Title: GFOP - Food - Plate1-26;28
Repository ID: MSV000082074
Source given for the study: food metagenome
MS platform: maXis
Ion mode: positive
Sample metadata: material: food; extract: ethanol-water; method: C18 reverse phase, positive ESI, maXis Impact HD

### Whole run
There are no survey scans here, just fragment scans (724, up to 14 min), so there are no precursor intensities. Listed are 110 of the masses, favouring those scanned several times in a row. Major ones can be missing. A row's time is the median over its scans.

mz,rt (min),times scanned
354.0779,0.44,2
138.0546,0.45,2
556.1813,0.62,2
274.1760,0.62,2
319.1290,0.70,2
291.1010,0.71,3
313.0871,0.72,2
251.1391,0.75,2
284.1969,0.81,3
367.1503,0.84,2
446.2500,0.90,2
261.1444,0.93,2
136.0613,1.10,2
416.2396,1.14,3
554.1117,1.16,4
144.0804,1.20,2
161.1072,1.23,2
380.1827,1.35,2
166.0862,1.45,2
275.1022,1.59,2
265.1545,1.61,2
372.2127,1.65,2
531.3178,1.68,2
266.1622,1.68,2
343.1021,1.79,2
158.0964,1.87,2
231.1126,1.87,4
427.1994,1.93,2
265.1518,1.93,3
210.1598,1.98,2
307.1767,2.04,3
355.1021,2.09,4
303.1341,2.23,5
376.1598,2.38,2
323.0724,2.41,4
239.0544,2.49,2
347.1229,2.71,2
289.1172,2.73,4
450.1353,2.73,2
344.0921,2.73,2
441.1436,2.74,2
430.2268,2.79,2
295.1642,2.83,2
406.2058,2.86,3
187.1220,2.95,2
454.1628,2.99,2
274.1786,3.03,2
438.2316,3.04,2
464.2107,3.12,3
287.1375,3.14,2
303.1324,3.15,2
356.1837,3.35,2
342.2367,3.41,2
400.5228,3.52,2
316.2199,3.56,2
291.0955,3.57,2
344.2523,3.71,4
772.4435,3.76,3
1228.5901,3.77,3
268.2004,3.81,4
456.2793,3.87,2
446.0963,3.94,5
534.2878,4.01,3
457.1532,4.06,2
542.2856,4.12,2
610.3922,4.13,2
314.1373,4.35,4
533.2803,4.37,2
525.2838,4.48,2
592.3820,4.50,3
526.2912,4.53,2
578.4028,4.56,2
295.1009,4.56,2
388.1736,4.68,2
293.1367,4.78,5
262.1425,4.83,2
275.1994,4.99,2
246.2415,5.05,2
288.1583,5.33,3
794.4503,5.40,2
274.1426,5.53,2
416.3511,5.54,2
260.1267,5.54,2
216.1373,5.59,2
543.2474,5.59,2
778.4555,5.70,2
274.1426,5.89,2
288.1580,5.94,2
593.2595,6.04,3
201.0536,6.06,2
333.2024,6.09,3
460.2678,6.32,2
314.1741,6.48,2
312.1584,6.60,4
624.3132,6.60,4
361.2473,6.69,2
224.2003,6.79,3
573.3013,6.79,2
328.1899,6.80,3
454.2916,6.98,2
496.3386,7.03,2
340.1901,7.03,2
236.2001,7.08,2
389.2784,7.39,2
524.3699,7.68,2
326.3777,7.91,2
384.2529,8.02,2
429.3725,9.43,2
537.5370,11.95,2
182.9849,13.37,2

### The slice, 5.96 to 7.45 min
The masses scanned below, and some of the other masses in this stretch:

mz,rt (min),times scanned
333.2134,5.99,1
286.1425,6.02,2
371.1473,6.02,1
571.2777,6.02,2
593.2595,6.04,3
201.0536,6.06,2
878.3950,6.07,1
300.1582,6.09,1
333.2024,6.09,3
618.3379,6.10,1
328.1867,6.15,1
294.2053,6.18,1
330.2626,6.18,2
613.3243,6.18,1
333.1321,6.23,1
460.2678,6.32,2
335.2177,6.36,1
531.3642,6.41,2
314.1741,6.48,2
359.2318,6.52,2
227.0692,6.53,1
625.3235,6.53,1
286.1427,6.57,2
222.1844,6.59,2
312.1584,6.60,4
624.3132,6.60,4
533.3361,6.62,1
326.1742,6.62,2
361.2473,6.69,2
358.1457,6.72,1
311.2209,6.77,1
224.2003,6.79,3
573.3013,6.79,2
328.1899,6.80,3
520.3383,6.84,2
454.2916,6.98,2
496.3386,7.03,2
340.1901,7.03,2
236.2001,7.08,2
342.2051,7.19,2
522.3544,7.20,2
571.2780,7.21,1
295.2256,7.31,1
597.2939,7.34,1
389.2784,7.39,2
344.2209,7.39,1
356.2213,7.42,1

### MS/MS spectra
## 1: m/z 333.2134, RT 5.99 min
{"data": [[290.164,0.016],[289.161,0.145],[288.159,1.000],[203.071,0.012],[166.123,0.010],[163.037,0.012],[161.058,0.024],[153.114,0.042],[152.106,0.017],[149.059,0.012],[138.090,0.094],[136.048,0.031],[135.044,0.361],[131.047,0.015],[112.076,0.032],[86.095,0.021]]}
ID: Tentative composition C19H29N2O3+. Confidence 0.73.
Annotated peaks: m/z 288.159 C17H22NO3+ (C2H7N lost) | m/z 138.090 C8H12NO+ (C11H17NO2 lost) | m/z 135.044 C8H7O2+ (C11H22N2O lost)

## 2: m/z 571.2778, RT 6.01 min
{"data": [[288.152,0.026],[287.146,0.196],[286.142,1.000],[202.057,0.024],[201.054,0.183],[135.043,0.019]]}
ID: Composition C34H39N2O6+; not identified further. Confidence 1.00.
Annotated peaks: m/z 286.142 C17H20NO3+ | m/z 201.054 C12H9O3+

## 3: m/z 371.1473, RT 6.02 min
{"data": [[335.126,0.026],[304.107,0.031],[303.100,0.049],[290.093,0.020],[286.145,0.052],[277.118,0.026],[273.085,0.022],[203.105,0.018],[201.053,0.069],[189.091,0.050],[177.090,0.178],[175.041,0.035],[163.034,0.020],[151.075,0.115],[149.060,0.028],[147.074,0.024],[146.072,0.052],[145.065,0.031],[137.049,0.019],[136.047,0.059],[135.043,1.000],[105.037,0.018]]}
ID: [M+H]+ of C21H22O6; best candidate, uncertain: Kusunokinin, COc1ccc(CC2COC(=O)C2Cc2ccc3c(c2)OCO3)cc1OC. Confidence 0.66.
Annotated peaks: m/z 303.100 C20H15O3+ | m/z 201.053 C12H9O3+ (C9H14O3 lost) | m/z 189.091 C12H13O2+ (C9H10O4 lost) | m/z 177.090 C11H13O2+ (C10H10O4 lost) | m/z 151.075 C9H11O2+ | m/z 135.043 C8H7O2+
Chance of each structure for C21H22O6 [M+H]+: Kusunokinin, COc1ccc(CC2COC(=O)C2Cc2ccc3c(c2)OCO3)cc1OC (66%) | COc1ccc(CC2COC(=O)C2Cc2cccc3c2OCO3)cc1OC (4%) | none of these (30%)

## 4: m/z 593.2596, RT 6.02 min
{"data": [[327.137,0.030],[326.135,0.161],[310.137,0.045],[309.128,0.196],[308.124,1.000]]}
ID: Composition C34H38N2NaO6+; not identified further. Confidence 0.96.

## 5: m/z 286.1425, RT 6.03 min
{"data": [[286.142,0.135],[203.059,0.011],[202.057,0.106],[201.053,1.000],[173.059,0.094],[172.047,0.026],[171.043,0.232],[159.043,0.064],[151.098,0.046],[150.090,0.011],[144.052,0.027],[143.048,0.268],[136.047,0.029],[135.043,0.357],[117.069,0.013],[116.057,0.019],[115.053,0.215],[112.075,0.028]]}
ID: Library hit: Piperine; C17H19NO3; [M+H]+; O=C(C=CC=Cc1ccc2c(c1)OCO2)N1CCCCC1. Regioisomers cannot be ruled out by MS2.
Annotated peaks: m/z 286.142 C17H20NO3+ precursor | m/z 201.053 C12H9O3+ from *C(=O)C=CC=Cc1ccc2c(c1)OCO2 | m/z 173.059 C11H9O2+ from *C=CC=Cc1ccc2c(c1)OCO2 | m/z 171.043 C11H7O2+ (C6H13NO lost) | m/z 159.043 C10H7O2+ (C7H13NO lost) | m/z 150.090 C9H12NO+ (C8H8O2 lost) | m/z 143.048 C10H7O+ (C7H13NO2 lost) | m/z 135.043 C8H7O2+ (C9H13NO lost) | m/z 117.069 C9H9+ (C8H11NO3 lost) | m/z 115.053 C9H7+ (C8H13NO3 lost) | m/z 112.075 C6H10NO+ from *C(=O)N1CCCCC1

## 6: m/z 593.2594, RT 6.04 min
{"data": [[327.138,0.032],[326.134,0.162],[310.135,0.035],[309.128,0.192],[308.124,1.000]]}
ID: Composition C34H38N2NaO6+; not identified further. Confidence 0.96.
Annotated peaks: m/z 326.134 C17H21NNaO4+ | m/z 308.124 C17H19NNaO3+

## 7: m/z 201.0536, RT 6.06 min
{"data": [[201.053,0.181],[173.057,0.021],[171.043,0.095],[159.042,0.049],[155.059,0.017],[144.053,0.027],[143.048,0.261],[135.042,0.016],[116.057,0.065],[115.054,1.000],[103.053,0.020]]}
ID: Composition C12H9O3+; not identified further. Confidence 1.00.
Annotated peaks: m/z 201.053 C12H9O3+ precursor | m/z 171.043 C11H7O2+ (CH2O lost) | m/z 143.048 C10H7O+ (C2H2O2 lost) | m/z 115.054 C9H7+ (C3H2O3 lost)

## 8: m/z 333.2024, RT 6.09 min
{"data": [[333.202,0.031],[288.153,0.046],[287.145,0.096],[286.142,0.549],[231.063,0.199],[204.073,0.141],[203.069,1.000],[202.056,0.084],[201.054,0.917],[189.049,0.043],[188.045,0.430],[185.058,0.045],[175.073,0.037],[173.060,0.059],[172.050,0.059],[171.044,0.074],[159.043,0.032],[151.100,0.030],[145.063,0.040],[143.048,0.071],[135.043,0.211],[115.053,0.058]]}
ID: Tentative composition C20H29O4+. A better scan would help confirm this. Some main peaks are unassigned, so the spectrum may be mixed.

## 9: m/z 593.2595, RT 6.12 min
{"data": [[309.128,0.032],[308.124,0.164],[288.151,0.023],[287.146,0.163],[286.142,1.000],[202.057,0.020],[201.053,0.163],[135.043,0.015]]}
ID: Composition C34H38N2NaO6+; not identified further. A better scan would help confirm this. Confidence 0.92.
Annotated peaks: m/z 201.053 C12H9O3+

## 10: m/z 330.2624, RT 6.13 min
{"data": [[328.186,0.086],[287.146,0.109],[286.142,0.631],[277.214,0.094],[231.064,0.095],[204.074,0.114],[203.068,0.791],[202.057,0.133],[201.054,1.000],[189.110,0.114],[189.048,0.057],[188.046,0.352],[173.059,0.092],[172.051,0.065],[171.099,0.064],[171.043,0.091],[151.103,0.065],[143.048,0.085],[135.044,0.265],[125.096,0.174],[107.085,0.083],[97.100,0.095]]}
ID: Tentative composition C18H36NO4+. The call may need more than this one scan. Some main peaks are unassigned, so the spectrum may be mixed.

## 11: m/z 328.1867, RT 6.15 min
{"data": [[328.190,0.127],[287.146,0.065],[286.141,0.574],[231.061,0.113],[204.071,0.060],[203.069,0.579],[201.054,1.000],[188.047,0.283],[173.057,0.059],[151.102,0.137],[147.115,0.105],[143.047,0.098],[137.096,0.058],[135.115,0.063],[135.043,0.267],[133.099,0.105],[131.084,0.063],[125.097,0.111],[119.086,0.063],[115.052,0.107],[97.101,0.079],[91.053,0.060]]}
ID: Neutral losses: C3H6 to 286.141. By mass alone: 137.096 C9H13O+, 119.086 C9H11+, 97.101 C7H13+.

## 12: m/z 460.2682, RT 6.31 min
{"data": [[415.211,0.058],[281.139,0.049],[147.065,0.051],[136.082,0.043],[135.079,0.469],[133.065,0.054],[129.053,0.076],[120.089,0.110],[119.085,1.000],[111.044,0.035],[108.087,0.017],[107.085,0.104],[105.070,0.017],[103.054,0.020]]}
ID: Tentative composition C26H38NO6+. A better scan would help confirm this. Confidence 0.78.
Annotated peaks: m/z 415.211 C24H31O6+ (C2H7N lost) | m/z 281.139 C15H21O5+ (C11H17NO lost) | m/z 147.065 C6H11O4+ | m/z 135.079 C9H11O+ | m/z 133.065 C9H9O+ | m/z 129.053 C6H9O3+ | m/z 119.085 C9H11+ | m/z 107.085 C8H11+

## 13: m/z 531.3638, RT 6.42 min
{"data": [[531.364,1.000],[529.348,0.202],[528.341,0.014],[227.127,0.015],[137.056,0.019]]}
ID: Tentative composition C30H52NaO6+.

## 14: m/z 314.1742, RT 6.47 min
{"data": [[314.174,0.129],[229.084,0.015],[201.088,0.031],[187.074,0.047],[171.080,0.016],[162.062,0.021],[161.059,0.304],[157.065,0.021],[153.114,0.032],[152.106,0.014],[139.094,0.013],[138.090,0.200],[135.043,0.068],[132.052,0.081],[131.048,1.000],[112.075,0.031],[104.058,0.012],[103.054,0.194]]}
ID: Composition C19H24NO3+; not identified further. Confidence 1.00.
Annotated peaks: m/z 314.174 C19H24NO3+ precursor | m/z 187.074 C12H11O2+ (C7H13NO lost) | m/z 161.059 C10H9O2+ (C9H15NO lost) | m/z 138.090 C8H12NO+ (C11H12O2 lost) | m/z 135.043 C8H7O2+ (C11H17NO lost) | m/z 131.048 C9H7O+ (C10H17NO2 lost) | m/z 103.054 C8H7+

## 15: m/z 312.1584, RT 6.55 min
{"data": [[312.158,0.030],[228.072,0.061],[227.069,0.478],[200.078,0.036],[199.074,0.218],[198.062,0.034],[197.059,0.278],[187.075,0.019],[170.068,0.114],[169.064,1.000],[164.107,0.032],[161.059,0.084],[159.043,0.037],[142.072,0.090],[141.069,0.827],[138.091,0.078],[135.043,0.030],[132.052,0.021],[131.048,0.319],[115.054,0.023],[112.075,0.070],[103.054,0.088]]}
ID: Composition C19H22NO3+; not identified further. Confidence 1.00.
Annotated peaks: m/z 312.158 C19H22NO3+ precursor | m/z 227.069 C14H11O3+ (C5H11N lost) | m/z 199.074 C13H11O2+ (C6H11NO lost) | m/z 197.059 C13H9O2+ (C6H13NO lost) | m/z 169.064 C12H9O+ (C7H13NO2 lost) | m/z 161.059 C10H9O2+ (C9H13NO lost) | m/z 141.069 C11H9+ (C8H13NO3 lost) | m/z 138.091 C8H12NO+ (C11H10O2 lost) | m/z 131.048 C9H7O+ (C10H15NO2 lost) | m/z 112.075 C6H10NO+ | m/z 103.054 C8H7+

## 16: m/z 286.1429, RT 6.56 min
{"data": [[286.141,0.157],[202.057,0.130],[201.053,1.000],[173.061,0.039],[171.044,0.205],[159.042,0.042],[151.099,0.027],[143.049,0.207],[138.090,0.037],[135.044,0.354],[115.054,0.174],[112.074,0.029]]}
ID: [M+H]+, C17H19NO3, O=C(C=CC=Cc1ccc2c(c1)OCO2)N1CCCCC1, Piperine [level 2] A positional isomer or stereoisomer could give the same spectrum.
Annotated peaks: m/z 286.141 C17H20NO3+ precursor | m/z 201.053 C12H9O3+ from *C(=O)C=CC=Cc1ccc2c(c1)OCO2 | m/z 171.044 C11H7O2+ (C6H13NO lost) | m/z 159.042 C10H7O2+ (C7H13NO lost) | m/z 143.049 C10H7O+ (C7H13NO2 lost) | m/z 135.044 C8H7O2+ (C9H13NO lost) | m/z 115.054 C9H7+ (C8H13NO3 lost)

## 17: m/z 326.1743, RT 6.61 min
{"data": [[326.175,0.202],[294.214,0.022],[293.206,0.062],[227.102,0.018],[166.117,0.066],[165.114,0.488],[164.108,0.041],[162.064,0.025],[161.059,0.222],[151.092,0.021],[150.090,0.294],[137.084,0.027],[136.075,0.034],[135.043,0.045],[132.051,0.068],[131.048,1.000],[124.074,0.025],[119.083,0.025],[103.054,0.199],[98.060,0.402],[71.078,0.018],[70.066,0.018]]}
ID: Composition C20H24NO3+; not identified further. Confidence 1.00. Likely class: Benzodioxoles.
Annotated peaks: m/z 326.175 C20H24NO3+ precursor | m/z 164.108 C10H14NO+ (C10H10O2 lost) | m/z 161.059 C10H9O2+ (C10H15NO lost) | m/z 150.090 C9H12NO+ (C11H12O2 lost) | m/z 135.043 C8H7O2+ (C12H17NO lost) | m/z 131.048 C9H7O+ (C11H17NO2 lost) | m/z 103.054 C8H7+ | m/z 98.060 C5H8NO+

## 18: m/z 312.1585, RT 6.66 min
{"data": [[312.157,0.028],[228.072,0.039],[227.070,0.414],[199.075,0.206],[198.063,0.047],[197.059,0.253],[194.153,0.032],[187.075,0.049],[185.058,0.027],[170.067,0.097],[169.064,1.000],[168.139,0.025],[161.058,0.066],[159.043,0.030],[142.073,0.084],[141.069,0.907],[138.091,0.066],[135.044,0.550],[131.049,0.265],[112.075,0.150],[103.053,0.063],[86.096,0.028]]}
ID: Composition C19H22NO3+; not identified further. Confidence 1.00.
Annotated peaks: m/z 312.157 C19H22NO3+ precursor | m/z 227.070 C14H11O3+ (C5H11N lost) | m/z 199.075 C13H11O2+ (C6H11NO lost) | m/z 197.059 C13H9O2+ (C6H13NO lost) | m/z 187.075 C12H11O2+ (C7H11NO lost) | m/z 169.064 C12H9O+ (C7H13NO2 lost) | m/z 161.058 C10H9O2+ (C9H13NO lost) | m/z 141.069 C11H9+ (C8H13NO3 lost) | m/z 138.091 C8H12NO+ (C11H10O2 lost) | m/z 135.044 C8H7O2+ (C11H15NO lost) | m/z 131.049 C9H7O+ (C10H15NO2 lost) | m/z 112.075 C6H10NO+ | m/z 103.053 C8H7+

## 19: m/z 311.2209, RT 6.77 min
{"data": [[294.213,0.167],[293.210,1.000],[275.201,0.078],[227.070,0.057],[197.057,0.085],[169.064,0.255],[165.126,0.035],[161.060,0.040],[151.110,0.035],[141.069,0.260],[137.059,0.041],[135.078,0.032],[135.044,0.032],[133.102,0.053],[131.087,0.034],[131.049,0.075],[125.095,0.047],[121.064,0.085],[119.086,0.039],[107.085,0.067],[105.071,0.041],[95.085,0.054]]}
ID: Composition C18H31O4+; not identified further. Confidence 0.99.
Annotated peaks: m/z 293.210 C18H29O3+ (H2O lost) | m/z 275.201 C18H27O2+ (2 H2O lost) | m/z 141.069 C11H9+ | m/z 137.059 C8H9O2+ (C10H22O2 lost) | m/z 133.102 C10H13+ (C8H18O4 lost) | m/z 131.049 C9H7O+ | m/z 125.095 C8H13O+ (C10H18O3 lost) | m/z 121.064 C8H9O+ (C10H22O3 lost) | m/z 107.085 C8H11+ | m/z 105.071 C8H9+ | m/z 95.085 C7H11+

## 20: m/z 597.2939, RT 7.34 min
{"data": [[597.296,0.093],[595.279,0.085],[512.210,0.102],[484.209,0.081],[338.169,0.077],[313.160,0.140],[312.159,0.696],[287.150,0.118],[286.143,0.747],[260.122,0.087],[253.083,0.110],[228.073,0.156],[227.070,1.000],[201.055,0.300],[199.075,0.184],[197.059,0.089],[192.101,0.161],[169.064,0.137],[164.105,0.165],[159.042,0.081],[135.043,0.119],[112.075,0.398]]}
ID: Likely formula C36H40N2O6 ([M+H]+, ion C36H41N2O6+). Confidence 0.98.
Annotated peaks: m/z 597.296 C36H41N2O6+ precursor | m/z 484.209 C30H30NO5+ (C6H11NO lost) | m/z 312.159 C19H22NO3+ | m/z 286.143 C17H20NO3+ | m/z 253.083 C16H13O3+ | m/z 227.070 C14H11O3+ | m/z 201.055 C12H9O3+ | m/z 199.075 C13H11O2+ | m/z 197.059 C13H9O2+ | m/z 192.101 C11H14NO2+ | m/z 169.064 C12H9O+ | m/z 164.105 C10H14NO+ | m/z 135.043 C8H7O2+ | m/z 112.075 C6H10NO+
Chance of each structure for C36H40N2O6 [M+H]+: O=C(C1C=CC(C=Cc2ccc3c(c2)OCO3)C(C=Cc2ccc3c(c2)OCO3)C1C(=O)N1CCCCC1)N1CCCCC1 (7%) | Pipercyclobutanamide B, O=C(C=CC1C(C=CC=Cc2ccc3c(c2)OCO3)C(C(=O)N2CCCCC2)C1c1ccc2c(c1)OCO2)N1CCCCC1 (5%) | O=C(C=CC1C(C=Cc2ccc3c(c2)OCO3)C(C=Cc2ccc3c(c2)OCO3)C1C(=O)N1CCCCC1)N1CCCCC1 (4%) | O=C(C=CC1C(C=Cc2ccc3c(c2)OCO3)C(C=CC(=O)N2CCCCC2)C1c1ccc2c(c1)OCO2)N1CCCCC1 (in silico) (4%) | none of these (80%)

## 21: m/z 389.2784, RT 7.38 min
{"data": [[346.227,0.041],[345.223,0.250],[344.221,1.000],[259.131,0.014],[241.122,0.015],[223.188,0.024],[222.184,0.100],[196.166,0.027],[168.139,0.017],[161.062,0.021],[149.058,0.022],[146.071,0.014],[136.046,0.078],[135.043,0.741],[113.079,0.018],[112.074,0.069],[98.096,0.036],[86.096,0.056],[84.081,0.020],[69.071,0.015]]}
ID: Likely formula C23H33NO3 ([M+NH4]+, ion C23H37N2O3+). Confidence 0.91.
Annotated peaks: m/z 344.221 C21H30NO3+ (C2H7N lost) | m/z 222.184 C14H24NO+ (C9H13NO2 lost) | m/z 135.043 C8H7O2+ | m/z 112.074 C6H10NO+ | m/z 86.096 C5H12N+
Chance of each structure for C23H33NO3 [M+NH4]+: 11-(1,3-benzodioxol-5-yl)-1-piperidin-1-ylundec-10-en-1-one, O=C(CCCCCCCCC=Cc1ccc2c(c1)OCO2)N1CCCCC1 (in silico) (21%) | none of these (79%)

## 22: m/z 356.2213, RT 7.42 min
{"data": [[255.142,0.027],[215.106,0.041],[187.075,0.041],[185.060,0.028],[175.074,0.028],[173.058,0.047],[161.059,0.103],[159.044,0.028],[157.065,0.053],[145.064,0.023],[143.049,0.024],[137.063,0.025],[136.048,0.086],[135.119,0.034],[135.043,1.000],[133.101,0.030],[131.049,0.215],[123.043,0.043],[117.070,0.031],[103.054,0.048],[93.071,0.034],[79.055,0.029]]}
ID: Composition C22H30NO3+; not identified further. Confidence 1.00.
Annotated peaks: m/z 215.106 C14H15O2+ (C8H15NO lost) | m/z 187.075 C12H11O2+ (C10H19NO lost) | m/z 173.058 C11H9O2+ (C11H21NO lost) | m/z 161.059 C10H9O2+ (C12H21NO lost) | m/z 157.065 C11H9O+ (C11H21NO2 lost) | m/z 135.043 C8H7O2+ | m/z 131.049 C9H7O+ | m/z 123.043 C7H7O2+ | m/z 103.054 C8H7+

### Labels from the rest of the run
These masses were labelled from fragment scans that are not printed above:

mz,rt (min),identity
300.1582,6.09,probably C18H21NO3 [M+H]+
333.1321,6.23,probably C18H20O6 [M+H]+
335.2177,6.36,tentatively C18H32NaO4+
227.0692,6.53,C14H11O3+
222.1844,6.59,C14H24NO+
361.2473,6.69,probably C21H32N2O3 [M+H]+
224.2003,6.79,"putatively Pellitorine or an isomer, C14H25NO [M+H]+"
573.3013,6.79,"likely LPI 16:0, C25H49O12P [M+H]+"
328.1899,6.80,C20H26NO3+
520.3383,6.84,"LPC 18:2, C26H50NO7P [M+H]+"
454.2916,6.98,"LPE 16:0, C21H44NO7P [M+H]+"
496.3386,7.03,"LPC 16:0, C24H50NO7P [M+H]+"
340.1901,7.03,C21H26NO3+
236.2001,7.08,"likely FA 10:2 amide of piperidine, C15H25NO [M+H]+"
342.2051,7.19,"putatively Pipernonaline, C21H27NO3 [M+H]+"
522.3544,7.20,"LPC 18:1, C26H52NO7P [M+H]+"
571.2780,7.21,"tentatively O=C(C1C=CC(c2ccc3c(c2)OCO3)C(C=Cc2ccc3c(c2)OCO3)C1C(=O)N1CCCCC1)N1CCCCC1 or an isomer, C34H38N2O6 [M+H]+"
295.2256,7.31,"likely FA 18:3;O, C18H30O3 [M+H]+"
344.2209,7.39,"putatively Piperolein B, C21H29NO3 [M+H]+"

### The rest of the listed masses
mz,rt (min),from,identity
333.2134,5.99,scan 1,tentatively C19H29N2O3+
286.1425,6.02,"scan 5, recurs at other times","putatively Piperine, C17H19NO3 [M+H]+ (perhaps background, or a peak's tail)"
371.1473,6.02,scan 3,"tentatively Kusunokinin, C21H22O6 [M+H]+"
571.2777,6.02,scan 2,C34H39N2O6+
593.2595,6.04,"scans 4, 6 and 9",C34H38N2NaO6+
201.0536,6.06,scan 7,C12H9O3+
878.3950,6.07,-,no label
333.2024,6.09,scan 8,tentatively C20H29O4+ (the spectrum may be mixed)
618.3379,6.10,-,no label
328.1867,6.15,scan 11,no label
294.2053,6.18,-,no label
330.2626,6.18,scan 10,tentatively C18H36NO4+ (the spectrum may be mixed)
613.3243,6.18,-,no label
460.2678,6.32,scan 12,tentatively C26H38NO6+
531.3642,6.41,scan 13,tentatively C30H52NaO6+
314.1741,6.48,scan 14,C19H24NO3+
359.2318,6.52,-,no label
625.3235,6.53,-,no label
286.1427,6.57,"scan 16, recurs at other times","putatively Piperine, C17H19NO3 [M+H]+ (perhaps background, or a peak's tail)"
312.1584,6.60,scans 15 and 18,C19H22NO3+
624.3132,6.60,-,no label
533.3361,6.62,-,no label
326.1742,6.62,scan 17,C20H24NO3+
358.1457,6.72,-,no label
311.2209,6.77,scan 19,C18H31O4+
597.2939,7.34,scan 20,probably C36H40N2O6 [M+H]+
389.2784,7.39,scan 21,probably C23H33NO3 [M+NH4]+
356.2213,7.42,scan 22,C22H30NO3+